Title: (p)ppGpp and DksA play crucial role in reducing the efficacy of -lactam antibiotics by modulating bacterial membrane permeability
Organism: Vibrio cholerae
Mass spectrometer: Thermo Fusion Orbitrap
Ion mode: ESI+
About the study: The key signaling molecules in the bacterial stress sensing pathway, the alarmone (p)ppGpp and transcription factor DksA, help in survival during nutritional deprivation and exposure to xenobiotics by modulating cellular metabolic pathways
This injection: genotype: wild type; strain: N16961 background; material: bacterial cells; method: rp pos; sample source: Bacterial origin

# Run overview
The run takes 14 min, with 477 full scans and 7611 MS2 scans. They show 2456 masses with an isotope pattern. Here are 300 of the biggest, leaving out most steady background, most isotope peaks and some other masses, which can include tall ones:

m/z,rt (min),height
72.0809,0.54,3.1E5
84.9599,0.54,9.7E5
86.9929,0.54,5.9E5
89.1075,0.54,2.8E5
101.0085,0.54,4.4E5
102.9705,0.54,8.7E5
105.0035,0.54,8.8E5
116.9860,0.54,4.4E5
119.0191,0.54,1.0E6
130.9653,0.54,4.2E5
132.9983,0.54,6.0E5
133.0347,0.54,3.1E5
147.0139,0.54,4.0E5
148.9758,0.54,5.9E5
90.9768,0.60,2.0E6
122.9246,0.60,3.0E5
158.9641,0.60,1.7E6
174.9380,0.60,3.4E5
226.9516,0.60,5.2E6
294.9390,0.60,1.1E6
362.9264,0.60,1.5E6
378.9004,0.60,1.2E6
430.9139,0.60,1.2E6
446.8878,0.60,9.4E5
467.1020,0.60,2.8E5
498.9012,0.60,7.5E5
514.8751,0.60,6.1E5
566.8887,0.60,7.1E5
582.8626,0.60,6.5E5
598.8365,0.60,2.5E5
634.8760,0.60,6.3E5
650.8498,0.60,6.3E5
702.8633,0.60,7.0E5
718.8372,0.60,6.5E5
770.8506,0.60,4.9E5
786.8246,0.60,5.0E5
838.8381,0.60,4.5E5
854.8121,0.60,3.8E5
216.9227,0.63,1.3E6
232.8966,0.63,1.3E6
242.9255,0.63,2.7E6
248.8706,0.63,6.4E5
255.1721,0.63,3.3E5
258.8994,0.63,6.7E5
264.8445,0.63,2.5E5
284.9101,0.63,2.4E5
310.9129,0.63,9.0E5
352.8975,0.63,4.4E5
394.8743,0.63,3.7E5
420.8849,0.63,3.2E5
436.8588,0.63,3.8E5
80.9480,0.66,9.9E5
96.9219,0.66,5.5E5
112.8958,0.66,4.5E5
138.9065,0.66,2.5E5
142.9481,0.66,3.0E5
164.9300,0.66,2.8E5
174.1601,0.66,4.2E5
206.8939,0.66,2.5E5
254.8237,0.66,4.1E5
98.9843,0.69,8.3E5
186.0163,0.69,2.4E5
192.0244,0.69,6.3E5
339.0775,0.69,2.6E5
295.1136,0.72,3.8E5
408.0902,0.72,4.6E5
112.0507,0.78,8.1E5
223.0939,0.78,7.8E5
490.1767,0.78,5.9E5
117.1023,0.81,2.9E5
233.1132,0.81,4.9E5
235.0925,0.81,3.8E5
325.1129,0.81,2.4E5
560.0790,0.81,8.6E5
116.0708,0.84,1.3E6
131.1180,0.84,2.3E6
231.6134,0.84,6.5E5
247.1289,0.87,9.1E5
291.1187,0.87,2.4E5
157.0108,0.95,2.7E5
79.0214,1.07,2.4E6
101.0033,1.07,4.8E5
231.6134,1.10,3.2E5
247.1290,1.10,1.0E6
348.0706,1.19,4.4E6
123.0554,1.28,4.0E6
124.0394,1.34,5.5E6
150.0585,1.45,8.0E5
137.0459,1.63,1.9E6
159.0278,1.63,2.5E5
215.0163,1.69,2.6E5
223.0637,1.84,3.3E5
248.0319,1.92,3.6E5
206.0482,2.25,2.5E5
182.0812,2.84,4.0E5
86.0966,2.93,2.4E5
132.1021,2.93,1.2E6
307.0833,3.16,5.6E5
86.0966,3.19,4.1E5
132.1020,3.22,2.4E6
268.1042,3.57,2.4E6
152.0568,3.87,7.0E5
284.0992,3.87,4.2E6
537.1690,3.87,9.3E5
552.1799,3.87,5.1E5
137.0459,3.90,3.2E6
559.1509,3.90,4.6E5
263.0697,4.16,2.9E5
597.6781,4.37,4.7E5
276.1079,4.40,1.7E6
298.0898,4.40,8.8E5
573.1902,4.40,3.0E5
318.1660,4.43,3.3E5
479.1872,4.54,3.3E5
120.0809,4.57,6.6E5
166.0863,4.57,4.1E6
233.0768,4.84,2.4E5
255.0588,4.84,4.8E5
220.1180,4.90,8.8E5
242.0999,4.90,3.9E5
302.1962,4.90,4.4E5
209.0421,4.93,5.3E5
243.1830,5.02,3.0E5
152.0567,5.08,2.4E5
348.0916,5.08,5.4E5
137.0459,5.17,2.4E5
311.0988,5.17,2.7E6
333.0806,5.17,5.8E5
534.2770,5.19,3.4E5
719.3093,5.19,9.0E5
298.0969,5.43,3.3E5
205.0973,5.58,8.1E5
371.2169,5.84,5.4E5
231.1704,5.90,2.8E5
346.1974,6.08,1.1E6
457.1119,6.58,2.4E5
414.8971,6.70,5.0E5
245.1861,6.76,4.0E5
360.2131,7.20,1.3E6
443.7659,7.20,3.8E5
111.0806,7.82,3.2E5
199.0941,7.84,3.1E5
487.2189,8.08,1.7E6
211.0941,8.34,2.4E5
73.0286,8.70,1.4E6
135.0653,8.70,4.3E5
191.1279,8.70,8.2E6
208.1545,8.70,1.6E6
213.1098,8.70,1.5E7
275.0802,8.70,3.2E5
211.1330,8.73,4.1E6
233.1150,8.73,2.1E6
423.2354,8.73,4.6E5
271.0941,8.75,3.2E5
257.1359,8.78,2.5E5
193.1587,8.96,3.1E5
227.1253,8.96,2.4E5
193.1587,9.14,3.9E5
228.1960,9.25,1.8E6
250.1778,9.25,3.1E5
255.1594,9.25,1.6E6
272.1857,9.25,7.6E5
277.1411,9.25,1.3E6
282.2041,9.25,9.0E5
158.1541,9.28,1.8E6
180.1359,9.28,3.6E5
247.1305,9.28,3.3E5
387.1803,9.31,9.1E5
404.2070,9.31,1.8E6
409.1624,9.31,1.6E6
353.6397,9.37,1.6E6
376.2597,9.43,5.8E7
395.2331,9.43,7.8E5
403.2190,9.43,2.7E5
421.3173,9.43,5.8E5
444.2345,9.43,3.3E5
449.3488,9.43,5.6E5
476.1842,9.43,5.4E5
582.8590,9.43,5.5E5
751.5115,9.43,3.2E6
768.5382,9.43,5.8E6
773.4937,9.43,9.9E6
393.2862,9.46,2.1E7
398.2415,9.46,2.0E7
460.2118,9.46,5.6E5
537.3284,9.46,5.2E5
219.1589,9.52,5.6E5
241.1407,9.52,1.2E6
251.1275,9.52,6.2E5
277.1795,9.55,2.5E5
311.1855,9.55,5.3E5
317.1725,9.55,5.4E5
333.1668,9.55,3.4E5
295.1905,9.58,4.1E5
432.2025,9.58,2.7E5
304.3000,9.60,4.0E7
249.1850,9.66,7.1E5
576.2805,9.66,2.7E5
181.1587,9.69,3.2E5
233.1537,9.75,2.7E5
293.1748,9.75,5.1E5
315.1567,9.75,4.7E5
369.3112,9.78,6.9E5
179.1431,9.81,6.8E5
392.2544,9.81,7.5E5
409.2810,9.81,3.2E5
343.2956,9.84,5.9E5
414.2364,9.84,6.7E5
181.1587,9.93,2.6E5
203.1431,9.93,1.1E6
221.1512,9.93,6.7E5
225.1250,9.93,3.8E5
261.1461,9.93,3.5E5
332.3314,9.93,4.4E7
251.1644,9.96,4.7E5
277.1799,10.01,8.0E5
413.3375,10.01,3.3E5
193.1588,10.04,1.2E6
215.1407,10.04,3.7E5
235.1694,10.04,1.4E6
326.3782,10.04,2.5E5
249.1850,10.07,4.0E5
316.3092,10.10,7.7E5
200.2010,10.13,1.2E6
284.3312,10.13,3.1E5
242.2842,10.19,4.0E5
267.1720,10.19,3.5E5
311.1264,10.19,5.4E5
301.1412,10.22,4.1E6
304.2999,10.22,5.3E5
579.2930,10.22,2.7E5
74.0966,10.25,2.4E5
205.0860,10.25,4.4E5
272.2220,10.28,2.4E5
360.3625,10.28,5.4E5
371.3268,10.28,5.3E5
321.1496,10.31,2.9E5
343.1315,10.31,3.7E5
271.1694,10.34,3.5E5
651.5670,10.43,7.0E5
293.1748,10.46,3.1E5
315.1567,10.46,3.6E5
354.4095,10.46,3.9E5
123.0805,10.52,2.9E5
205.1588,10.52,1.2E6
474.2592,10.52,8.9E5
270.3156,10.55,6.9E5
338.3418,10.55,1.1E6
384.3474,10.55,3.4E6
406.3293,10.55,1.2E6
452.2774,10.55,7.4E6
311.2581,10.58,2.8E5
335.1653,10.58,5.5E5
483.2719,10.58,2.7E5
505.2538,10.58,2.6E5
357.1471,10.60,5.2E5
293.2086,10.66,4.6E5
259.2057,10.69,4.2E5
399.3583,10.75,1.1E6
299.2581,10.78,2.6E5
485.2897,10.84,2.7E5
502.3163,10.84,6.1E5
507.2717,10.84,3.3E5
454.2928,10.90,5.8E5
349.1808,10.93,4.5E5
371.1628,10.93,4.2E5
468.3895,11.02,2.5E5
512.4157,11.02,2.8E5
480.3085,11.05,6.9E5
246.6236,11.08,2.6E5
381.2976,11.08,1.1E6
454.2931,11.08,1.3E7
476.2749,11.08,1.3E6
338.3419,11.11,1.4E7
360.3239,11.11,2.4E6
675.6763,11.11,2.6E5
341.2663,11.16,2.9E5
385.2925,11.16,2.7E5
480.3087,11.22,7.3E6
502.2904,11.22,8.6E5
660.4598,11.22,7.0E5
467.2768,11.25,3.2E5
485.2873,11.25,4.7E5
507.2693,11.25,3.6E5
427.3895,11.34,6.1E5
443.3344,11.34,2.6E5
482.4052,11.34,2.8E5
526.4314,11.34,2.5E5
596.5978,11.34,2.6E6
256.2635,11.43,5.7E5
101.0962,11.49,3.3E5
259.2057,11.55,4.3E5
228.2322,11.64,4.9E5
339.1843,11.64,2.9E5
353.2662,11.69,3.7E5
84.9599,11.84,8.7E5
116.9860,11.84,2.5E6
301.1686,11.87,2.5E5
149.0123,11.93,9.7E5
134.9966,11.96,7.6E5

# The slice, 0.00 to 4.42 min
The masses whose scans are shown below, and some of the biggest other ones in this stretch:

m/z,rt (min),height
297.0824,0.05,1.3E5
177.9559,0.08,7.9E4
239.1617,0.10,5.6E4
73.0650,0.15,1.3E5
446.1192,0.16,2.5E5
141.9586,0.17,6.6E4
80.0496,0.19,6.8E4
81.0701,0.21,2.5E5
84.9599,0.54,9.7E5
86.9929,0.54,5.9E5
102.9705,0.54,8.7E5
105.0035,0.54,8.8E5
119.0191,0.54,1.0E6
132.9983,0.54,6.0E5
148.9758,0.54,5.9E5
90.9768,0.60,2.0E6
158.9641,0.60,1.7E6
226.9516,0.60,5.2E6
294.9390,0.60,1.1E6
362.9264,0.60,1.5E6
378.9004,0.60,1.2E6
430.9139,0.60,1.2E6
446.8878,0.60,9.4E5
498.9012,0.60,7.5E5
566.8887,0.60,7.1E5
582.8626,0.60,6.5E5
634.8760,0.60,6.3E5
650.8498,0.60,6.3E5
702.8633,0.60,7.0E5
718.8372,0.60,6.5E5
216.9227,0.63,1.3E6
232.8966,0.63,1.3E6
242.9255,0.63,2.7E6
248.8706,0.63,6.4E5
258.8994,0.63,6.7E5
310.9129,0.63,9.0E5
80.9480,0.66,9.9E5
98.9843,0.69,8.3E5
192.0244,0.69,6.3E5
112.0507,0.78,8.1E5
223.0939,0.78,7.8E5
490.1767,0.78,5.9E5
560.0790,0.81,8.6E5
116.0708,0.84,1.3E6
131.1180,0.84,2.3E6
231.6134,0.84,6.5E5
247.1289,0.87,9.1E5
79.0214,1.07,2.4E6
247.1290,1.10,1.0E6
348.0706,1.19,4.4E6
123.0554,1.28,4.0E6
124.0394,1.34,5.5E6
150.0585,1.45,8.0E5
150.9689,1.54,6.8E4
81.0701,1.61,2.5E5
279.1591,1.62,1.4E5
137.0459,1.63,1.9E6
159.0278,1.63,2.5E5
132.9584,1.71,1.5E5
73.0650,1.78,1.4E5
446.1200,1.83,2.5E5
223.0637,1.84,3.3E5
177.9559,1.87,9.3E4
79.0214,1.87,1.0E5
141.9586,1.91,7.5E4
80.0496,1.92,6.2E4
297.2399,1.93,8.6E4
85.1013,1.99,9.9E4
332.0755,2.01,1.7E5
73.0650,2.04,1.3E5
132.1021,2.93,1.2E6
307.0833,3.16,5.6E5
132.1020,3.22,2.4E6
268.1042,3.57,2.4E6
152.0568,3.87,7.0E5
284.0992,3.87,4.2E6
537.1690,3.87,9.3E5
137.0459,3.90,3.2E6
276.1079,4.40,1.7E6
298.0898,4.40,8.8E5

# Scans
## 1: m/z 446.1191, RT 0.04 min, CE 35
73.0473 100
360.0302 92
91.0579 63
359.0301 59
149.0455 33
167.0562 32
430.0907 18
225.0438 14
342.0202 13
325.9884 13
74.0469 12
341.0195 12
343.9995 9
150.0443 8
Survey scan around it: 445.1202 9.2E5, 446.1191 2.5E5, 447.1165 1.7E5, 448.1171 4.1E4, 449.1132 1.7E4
Likely siloxane background ion. Estimated probability 0.95.

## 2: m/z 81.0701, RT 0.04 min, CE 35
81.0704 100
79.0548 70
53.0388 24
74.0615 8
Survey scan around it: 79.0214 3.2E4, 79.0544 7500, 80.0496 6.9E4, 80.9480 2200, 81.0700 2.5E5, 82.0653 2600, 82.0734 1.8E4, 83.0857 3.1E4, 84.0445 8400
Ion formula probably C6H9+.

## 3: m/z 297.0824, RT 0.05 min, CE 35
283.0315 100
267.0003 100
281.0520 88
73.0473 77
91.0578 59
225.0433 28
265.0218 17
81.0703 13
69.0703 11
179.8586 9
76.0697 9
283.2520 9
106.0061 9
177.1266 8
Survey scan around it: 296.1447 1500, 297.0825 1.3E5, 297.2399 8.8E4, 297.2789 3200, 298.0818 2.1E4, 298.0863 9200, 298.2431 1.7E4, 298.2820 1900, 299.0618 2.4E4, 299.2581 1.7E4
Fragments with one fitting formula: 81.0703 C6H9+, 69.0703 C5H9+.

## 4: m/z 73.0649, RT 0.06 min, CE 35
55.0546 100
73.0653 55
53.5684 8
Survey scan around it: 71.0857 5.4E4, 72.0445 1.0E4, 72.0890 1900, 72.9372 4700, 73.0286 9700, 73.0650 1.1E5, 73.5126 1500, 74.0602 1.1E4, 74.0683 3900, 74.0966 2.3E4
The ion is C4H9O+. This scan alone may not settle the call. Estimated probability 0.98.
Annotated peaks:
55.0546 = C4H7+ loss of H2O
73.0653 = C4H9O+ precursor
Possible structures for C4H8O [M+H]+ (probability):
2-methylpropanal, CC(C)C=O (0.10)
Butanone, CCC(C)=O (0.05)
not listed (0.85)

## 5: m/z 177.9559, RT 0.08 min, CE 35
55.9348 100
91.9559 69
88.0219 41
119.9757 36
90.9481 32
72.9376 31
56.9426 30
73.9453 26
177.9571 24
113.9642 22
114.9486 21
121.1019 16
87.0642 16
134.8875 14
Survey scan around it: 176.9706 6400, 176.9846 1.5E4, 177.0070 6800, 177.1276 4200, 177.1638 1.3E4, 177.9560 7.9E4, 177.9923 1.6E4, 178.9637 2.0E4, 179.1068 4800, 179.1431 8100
Likely inorganic or metal-containing ion. Estimated probability 0.80.

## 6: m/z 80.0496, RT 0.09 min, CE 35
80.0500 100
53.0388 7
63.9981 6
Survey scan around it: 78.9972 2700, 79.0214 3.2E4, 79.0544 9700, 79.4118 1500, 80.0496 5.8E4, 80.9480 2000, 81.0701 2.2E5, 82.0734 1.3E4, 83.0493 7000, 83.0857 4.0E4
Ion formula probably C5H6N+. Estimated probability 0.87.
Annotated peaks:
53.0388 = C4H5+ loss of HCN
80.0500 = C5H6N+ precursor

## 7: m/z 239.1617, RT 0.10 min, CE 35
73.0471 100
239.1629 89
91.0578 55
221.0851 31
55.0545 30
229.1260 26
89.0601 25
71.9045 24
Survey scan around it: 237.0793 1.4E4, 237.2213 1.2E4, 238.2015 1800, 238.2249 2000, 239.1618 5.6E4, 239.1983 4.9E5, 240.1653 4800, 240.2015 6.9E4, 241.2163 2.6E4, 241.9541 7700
Likely siloxane background ion. This scan alone may not settle the call. Estimated probability 0.93. The spectrum may be mixed.

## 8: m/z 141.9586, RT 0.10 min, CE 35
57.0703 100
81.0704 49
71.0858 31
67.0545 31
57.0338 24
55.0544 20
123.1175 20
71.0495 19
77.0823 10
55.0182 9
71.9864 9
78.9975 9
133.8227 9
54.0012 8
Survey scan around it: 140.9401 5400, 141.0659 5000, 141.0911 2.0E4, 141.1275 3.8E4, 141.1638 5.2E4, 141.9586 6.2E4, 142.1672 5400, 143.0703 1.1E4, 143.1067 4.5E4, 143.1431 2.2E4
No annotation.

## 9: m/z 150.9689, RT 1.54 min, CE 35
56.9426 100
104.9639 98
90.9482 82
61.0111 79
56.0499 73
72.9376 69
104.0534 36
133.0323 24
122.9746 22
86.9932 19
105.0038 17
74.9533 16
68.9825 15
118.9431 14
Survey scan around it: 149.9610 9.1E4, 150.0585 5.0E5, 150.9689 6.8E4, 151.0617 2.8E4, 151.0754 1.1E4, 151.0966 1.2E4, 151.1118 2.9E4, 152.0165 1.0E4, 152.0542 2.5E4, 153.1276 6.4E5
Probably not a sample metabolite as such: iron adduct ion, FeC2H7O4+. Estimated probability 0.97. The spectrum may be mixed.

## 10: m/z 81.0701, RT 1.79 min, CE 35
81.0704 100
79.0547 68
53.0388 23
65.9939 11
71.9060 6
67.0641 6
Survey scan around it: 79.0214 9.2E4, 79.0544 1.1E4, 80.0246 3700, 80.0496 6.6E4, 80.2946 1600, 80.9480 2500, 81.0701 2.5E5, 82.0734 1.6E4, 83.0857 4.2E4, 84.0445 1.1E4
Ion formula probably C6H9+.

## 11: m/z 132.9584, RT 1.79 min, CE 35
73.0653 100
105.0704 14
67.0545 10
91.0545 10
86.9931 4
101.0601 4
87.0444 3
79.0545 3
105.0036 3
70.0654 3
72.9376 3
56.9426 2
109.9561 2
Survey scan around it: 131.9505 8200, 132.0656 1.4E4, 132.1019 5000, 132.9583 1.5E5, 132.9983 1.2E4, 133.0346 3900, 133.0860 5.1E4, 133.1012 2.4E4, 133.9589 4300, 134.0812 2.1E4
Not annotated.

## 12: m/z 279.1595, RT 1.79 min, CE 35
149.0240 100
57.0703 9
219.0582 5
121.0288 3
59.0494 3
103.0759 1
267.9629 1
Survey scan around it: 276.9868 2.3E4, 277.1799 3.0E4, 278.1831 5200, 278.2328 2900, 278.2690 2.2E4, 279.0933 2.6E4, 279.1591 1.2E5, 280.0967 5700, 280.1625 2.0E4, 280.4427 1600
[M+H]+ of C16H22O4; probably Dibutyl phthalate, CCCCOC(=O)c1ccccc1C(=O)OCCCC or a near isomer. Estimated probability 0.82. Class: Benzene and substituted derivatives.
Annotated peaks:
57.0703 = C4H9+
149.0240 = C8H5O3+ loss of C8H18O

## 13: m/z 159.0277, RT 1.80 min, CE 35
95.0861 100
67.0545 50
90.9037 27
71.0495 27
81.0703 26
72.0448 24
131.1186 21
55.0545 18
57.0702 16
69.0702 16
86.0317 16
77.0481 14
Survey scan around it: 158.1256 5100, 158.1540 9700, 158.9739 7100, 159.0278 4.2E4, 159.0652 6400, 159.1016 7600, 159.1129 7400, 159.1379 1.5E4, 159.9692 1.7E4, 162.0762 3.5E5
The ion is C5H4N4NaO+. This ion alone may not settle the call. Much of the strong signal is not assigned to this ion. The spectrum may be mixed.

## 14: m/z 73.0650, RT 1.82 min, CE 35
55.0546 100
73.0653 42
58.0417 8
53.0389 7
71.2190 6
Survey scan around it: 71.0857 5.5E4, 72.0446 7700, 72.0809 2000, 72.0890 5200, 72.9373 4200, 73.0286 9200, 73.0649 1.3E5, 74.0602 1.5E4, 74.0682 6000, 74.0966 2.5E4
C4H9O+; most likely C4H8O as [M+H]+. No structure assigned. Estimated probability 0.95. Class: Organooxygen compounds.
Annotated peaks:
55.0546 = C4H7+ loss of H2O
73.0653 = C4H9O+ precursor
Possible structures for C4H8O [M+H]+ (probability):
Butanone, CCC(C)=O (0.47)
2-methylpropanal, CC(C)C=O (0.11)
not listed (0.42)

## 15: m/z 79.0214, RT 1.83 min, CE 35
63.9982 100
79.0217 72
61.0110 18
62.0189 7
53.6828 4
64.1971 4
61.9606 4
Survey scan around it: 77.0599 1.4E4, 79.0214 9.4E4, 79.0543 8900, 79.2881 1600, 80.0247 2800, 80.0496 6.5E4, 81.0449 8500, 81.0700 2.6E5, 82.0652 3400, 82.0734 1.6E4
C2H6OS, seen as [M+H]+; assigned to Dimethyl sulfoxide, C[S+](C)[O-]. Estimated probability 0.90.
Annotated peaks:
61.0110 = C2H5S+ loss of H2O
79.0217 = C2H7OS+ precursor
Possible structures for C2H6OS [M+H]+ (probability):
Dimethyl sulfoxide, C[S+](C)[O-] (0.90)
not listed (0.10)

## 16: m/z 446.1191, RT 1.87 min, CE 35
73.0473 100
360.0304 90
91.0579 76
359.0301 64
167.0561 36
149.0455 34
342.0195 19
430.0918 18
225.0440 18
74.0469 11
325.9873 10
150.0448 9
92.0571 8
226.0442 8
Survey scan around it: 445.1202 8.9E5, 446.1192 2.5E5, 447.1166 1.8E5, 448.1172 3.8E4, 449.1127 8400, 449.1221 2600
Likely siloxane background ion. Estimated probability 0.95.

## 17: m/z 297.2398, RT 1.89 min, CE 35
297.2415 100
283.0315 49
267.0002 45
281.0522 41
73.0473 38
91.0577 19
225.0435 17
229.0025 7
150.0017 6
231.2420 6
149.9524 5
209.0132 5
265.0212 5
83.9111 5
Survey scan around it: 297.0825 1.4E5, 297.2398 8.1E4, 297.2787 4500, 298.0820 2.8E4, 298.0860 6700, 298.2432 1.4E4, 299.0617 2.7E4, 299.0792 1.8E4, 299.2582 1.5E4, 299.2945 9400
The ion is C16H34NaO3+. This ion alone may not settle the call. Much of the strong signal is not assigned to this ion. The spectrum may be mixed.

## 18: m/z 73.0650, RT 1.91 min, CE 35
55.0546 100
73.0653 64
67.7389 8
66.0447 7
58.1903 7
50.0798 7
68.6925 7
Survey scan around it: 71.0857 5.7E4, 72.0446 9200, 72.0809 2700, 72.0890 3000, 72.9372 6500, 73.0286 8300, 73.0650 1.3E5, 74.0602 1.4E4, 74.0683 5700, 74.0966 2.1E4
The ion is C4H9O+. Estimated probability 1.00.
Annotated peaks:
55.0546 = C4H7+ loss of H2O
73.0653 = C4H9O+ precursor
Possible structures for C4H8O [M+H]+ (probability):
2-methylpropanal, CC(C)C=O (0.35)
Butanone, CCC(C)=O (0.14)
Butanal, CCCC=O (0.10)
not listed (0.41)

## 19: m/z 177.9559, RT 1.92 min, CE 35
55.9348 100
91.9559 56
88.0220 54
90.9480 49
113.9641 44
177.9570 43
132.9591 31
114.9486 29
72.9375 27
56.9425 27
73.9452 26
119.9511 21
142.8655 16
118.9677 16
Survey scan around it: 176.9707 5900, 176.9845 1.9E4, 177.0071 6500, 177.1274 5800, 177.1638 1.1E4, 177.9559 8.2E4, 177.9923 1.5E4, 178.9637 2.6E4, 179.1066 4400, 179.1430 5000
Likely inorganic or metal-containing ion. Estimated probability 0.80.

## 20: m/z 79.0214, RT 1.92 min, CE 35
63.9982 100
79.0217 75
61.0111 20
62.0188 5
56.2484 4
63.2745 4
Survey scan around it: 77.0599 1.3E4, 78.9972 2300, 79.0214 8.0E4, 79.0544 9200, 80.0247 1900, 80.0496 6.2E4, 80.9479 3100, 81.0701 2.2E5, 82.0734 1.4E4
C2H6OS, seen as [M+H]+; assigned to Dimethyl sulfoxide, C[S+](C)[O-]. Estimated probability 0.90.
Annotated peaks:
61.0111 = C2H5S+ loss of H2O
79.0217 = C2H7OS+ precursor
Possible structures for C2H6OS [M+H]+ (probability):
Dimethyl sulfoxide, C[S+](C)[O-] (0.90)
not listed (0.10)

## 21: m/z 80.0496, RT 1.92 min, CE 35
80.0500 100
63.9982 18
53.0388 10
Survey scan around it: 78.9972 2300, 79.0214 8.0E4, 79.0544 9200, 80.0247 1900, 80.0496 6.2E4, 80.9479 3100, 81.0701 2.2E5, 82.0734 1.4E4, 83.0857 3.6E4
Ion formula probably C5H6N+.

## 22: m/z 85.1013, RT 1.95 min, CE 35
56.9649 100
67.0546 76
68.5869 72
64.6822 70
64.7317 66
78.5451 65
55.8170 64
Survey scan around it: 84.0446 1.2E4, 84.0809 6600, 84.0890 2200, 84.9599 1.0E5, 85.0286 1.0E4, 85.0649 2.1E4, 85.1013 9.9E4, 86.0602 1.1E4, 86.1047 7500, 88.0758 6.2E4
Ion formula probably C6H13+. Much of the strong signal is not assigned to this ion. The spectrum may be mixed.

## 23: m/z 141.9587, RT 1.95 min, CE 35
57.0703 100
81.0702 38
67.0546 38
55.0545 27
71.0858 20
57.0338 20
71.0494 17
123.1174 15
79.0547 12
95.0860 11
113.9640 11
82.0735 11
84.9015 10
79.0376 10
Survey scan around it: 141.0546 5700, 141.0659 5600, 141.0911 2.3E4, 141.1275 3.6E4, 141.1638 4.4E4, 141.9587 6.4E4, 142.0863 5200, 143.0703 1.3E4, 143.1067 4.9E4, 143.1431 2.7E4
Losses from the precursor: CO to 113.9640.

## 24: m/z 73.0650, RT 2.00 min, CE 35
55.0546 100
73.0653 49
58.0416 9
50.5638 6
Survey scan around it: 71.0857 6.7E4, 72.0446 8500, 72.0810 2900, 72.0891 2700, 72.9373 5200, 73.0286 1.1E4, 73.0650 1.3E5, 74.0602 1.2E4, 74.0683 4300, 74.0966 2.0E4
C4H9O+; most likely C4H8O as [M+H]+. No structure assigned. Estimated probability 0.95. Class: Organooxygen compounds.
Annotated peaks:
55.0546 = C4H7+ loss of H2O
73.0653 = C4H9O+ precursor
Possible structures for C4H8O [M+H]+ (probability):
Butanone, CCC(C)=O (0.47)
2-methylpropanal, CC(C)C=O (0.11)
not listed (0.42)

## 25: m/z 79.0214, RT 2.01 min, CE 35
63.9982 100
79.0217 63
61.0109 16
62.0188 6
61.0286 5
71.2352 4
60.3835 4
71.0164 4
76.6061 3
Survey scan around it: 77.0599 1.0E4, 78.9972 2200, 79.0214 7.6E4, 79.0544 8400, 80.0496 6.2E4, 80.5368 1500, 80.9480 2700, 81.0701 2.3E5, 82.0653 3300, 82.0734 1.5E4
C2H6OS, seen as [M+H]+; assigned to Dimethyl sulfoxide, C[S+](C)[O-]. Estimated probability 0.90.
Annotated peaks:
61.0109 = C2H5S+ loss of H2O
79.0217 = C2H7OS+ precursor
Possible structures for C2H6OS [M+H]+ (probability):
Dimethyl sulfoxide, C[S+](C)[O-] (0.90)
not listed (0.10)

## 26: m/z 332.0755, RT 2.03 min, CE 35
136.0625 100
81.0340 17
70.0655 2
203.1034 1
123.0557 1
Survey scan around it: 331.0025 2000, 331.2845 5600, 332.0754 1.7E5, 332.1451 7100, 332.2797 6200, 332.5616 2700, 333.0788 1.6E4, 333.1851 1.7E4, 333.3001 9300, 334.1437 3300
Likely Deoxyadenosine monophosphate, Nc1ncnc2c1ncn2C1CC(O)C(COP(=O)(O)O)O1 (C10H14N5O6P, [M+H]+). Estimated probability 0.74.
Annotated peaks:
81.0340 = C5H5O+
136.0625 = C5H6N5+ protonated adenine
Possible structures for C10H14N5O6P [M+H]+ (probability):
Deoxyadenosine monophosphate, Nc1ncnc2c1ncn2C1CC(O)C(COP(=O)(O)O)O1 (0.74)
Nc1ncc2ncn(C3CC(O)C(COP(=O)(O)O)O3)c2n1 (0.03)
not listed (0.23)

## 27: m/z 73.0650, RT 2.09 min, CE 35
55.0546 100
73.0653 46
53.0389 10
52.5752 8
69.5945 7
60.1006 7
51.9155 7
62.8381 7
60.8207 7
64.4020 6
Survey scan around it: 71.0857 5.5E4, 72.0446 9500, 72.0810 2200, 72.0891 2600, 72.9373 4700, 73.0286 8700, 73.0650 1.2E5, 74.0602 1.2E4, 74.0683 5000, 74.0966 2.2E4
The ion is C4H9O+. Estimated probability 0.99.
Annotated peaks:
55.0546 = C4H7+ loss of H2O
73.0653 = C4H9O+ precursor
Possible structures for C4H8O [M+H]+ (probability):
2-methylpropanal, CC(C)C=O (0.14)
Butanone, CCC(C)=O (0.07)
Butanal, CCCC=O (0.04)
not listed (0.75)

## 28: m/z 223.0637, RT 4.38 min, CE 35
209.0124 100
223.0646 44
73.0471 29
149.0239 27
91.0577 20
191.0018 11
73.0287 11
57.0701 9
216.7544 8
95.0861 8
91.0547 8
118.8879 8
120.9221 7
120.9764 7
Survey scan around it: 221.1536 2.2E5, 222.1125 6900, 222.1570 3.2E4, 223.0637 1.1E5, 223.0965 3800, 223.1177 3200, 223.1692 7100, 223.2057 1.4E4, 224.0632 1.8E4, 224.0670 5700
Fragments with one fitting formula: 95.0861 C7H11+, 91.0547 C7H7+, 73.0287 C3H5O2+, 57.0701 C4H9+.

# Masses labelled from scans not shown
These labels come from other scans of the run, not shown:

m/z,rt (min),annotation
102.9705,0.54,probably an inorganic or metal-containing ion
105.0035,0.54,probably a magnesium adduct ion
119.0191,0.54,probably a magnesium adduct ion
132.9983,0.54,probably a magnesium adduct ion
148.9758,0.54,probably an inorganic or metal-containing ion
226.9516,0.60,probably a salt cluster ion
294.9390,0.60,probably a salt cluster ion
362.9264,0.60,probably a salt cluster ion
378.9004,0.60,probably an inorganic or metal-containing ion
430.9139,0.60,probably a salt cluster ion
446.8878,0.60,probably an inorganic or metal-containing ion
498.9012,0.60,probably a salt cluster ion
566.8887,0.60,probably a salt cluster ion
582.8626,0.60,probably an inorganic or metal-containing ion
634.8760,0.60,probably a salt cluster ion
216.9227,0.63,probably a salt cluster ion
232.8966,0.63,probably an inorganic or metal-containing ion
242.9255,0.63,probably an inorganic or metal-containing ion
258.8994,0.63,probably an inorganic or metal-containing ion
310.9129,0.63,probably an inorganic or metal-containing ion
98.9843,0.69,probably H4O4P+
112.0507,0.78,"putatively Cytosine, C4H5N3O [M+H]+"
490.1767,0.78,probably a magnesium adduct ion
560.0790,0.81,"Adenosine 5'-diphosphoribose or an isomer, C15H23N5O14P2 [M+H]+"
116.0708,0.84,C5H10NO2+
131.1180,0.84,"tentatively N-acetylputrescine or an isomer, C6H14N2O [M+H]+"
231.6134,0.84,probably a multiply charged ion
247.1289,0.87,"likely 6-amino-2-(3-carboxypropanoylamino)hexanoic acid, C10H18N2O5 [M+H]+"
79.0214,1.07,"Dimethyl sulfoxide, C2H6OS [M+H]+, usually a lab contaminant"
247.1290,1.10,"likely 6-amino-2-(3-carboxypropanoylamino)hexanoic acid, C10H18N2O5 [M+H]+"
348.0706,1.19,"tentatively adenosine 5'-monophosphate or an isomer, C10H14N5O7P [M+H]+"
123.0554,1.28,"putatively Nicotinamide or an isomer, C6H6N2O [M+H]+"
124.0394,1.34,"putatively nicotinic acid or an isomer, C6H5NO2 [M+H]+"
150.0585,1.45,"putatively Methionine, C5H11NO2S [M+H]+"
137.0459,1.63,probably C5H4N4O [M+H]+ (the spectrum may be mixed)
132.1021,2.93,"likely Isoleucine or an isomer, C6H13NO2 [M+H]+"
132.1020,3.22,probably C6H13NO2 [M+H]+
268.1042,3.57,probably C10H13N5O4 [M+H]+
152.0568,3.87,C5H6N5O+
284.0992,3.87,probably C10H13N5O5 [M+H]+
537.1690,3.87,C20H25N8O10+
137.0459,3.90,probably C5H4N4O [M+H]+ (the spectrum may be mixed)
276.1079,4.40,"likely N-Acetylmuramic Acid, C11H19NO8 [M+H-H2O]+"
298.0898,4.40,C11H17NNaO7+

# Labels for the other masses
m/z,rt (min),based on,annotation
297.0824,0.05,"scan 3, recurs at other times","no label (perhaps background, or a peak's tail)"
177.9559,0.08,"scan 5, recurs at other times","probably an inorganic or metal-containing ion (perhaps background, or a peak's tail)"
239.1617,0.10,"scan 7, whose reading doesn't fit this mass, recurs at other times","no label (perhaps background, or a peak's tail)"
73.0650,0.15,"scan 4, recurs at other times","probably C4H9O+ (perhaps background, or a peak's tail)"
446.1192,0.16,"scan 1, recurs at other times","probably a siloxane background ion (perhaps background, or a peak's tail)"
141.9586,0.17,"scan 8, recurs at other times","no label (perhaps background, or a peak's tail)"
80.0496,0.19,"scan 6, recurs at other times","tentatively C5H6N+ (perhaps background, or a peak's tail)"
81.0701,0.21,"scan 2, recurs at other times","tentatively C6H9+ (perhaps background, or a peak's tail)"
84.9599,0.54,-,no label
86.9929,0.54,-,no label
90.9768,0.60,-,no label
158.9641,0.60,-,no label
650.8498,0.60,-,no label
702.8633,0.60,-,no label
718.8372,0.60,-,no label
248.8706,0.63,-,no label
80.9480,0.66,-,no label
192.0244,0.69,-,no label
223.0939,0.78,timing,probably [2M+H]+ of the molecule that gives 112.0507 (putatively Cytosine)
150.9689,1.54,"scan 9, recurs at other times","probably an iron adduct ion (perhaps background, or a peak's tail)"
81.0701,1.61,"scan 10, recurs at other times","tentatively C6H9+ (perhaps background, or a peak's tail)"
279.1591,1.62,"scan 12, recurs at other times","likely Dibutyl phthalate or an isomer, C16H22O4 [M+H]+, usually a lab contaminant (perhaps background, or a peak's tail)"
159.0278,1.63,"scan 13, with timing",probably [M+Na]+ of the molecule that gives 137.0459 (C5H4N4O)
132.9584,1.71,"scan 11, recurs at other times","no label (perhaps background, or a peak's tail)"
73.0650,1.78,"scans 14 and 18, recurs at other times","probably C4H8O [M+H]+ (perhaps background, or a peak's tail)"
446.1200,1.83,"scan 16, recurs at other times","probably a siloxane background ion (perhaps background, or a peak's tail)"
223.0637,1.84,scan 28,no label
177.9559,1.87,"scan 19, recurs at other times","probably an inorganic or metal-containing ion (perhaps background, or a peak's tail)"
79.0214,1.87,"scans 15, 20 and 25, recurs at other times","Dimethyl sulfoxide, C2H6OS [M+H]+, usually a lab contaminant (perhaps background, or a peak's tail)"
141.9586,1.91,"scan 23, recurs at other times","no label (perhaps background, or a peak's tail)"
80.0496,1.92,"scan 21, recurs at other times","tentatively C5H6N+ (perhaps background, or a peak's tail)"
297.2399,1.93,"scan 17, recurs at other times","probably C16H34NaO3+ (the spectrum may be mixed) (perhaps background, or a peak's tail)"
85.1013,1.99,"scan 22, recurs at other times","tentatively C6H13+ (the spectrum may be mixed) (perhaps background, or a peak's tail)"
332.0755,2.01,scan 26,"likely Deoxyadenosine monophosphate, C10H14N5O6P [M+H]+"
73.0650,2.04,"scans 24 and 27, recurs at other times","probably C4H8O [M+H]+ (perhaps background, or a peak's tail)"
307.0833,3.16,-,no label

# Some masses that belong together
- At 0.78 min, 2 masses probably come from one molecule, putatively Cytosine (C4H5N3O): 112.0507 [M+H]+ and 223.0939 [2M+H]+.
- At 1.63 min, 2 masses probably come from one molecule, C5H4N4O: 137.0459 [M+H]+ and 159.0278 [M+Na]+.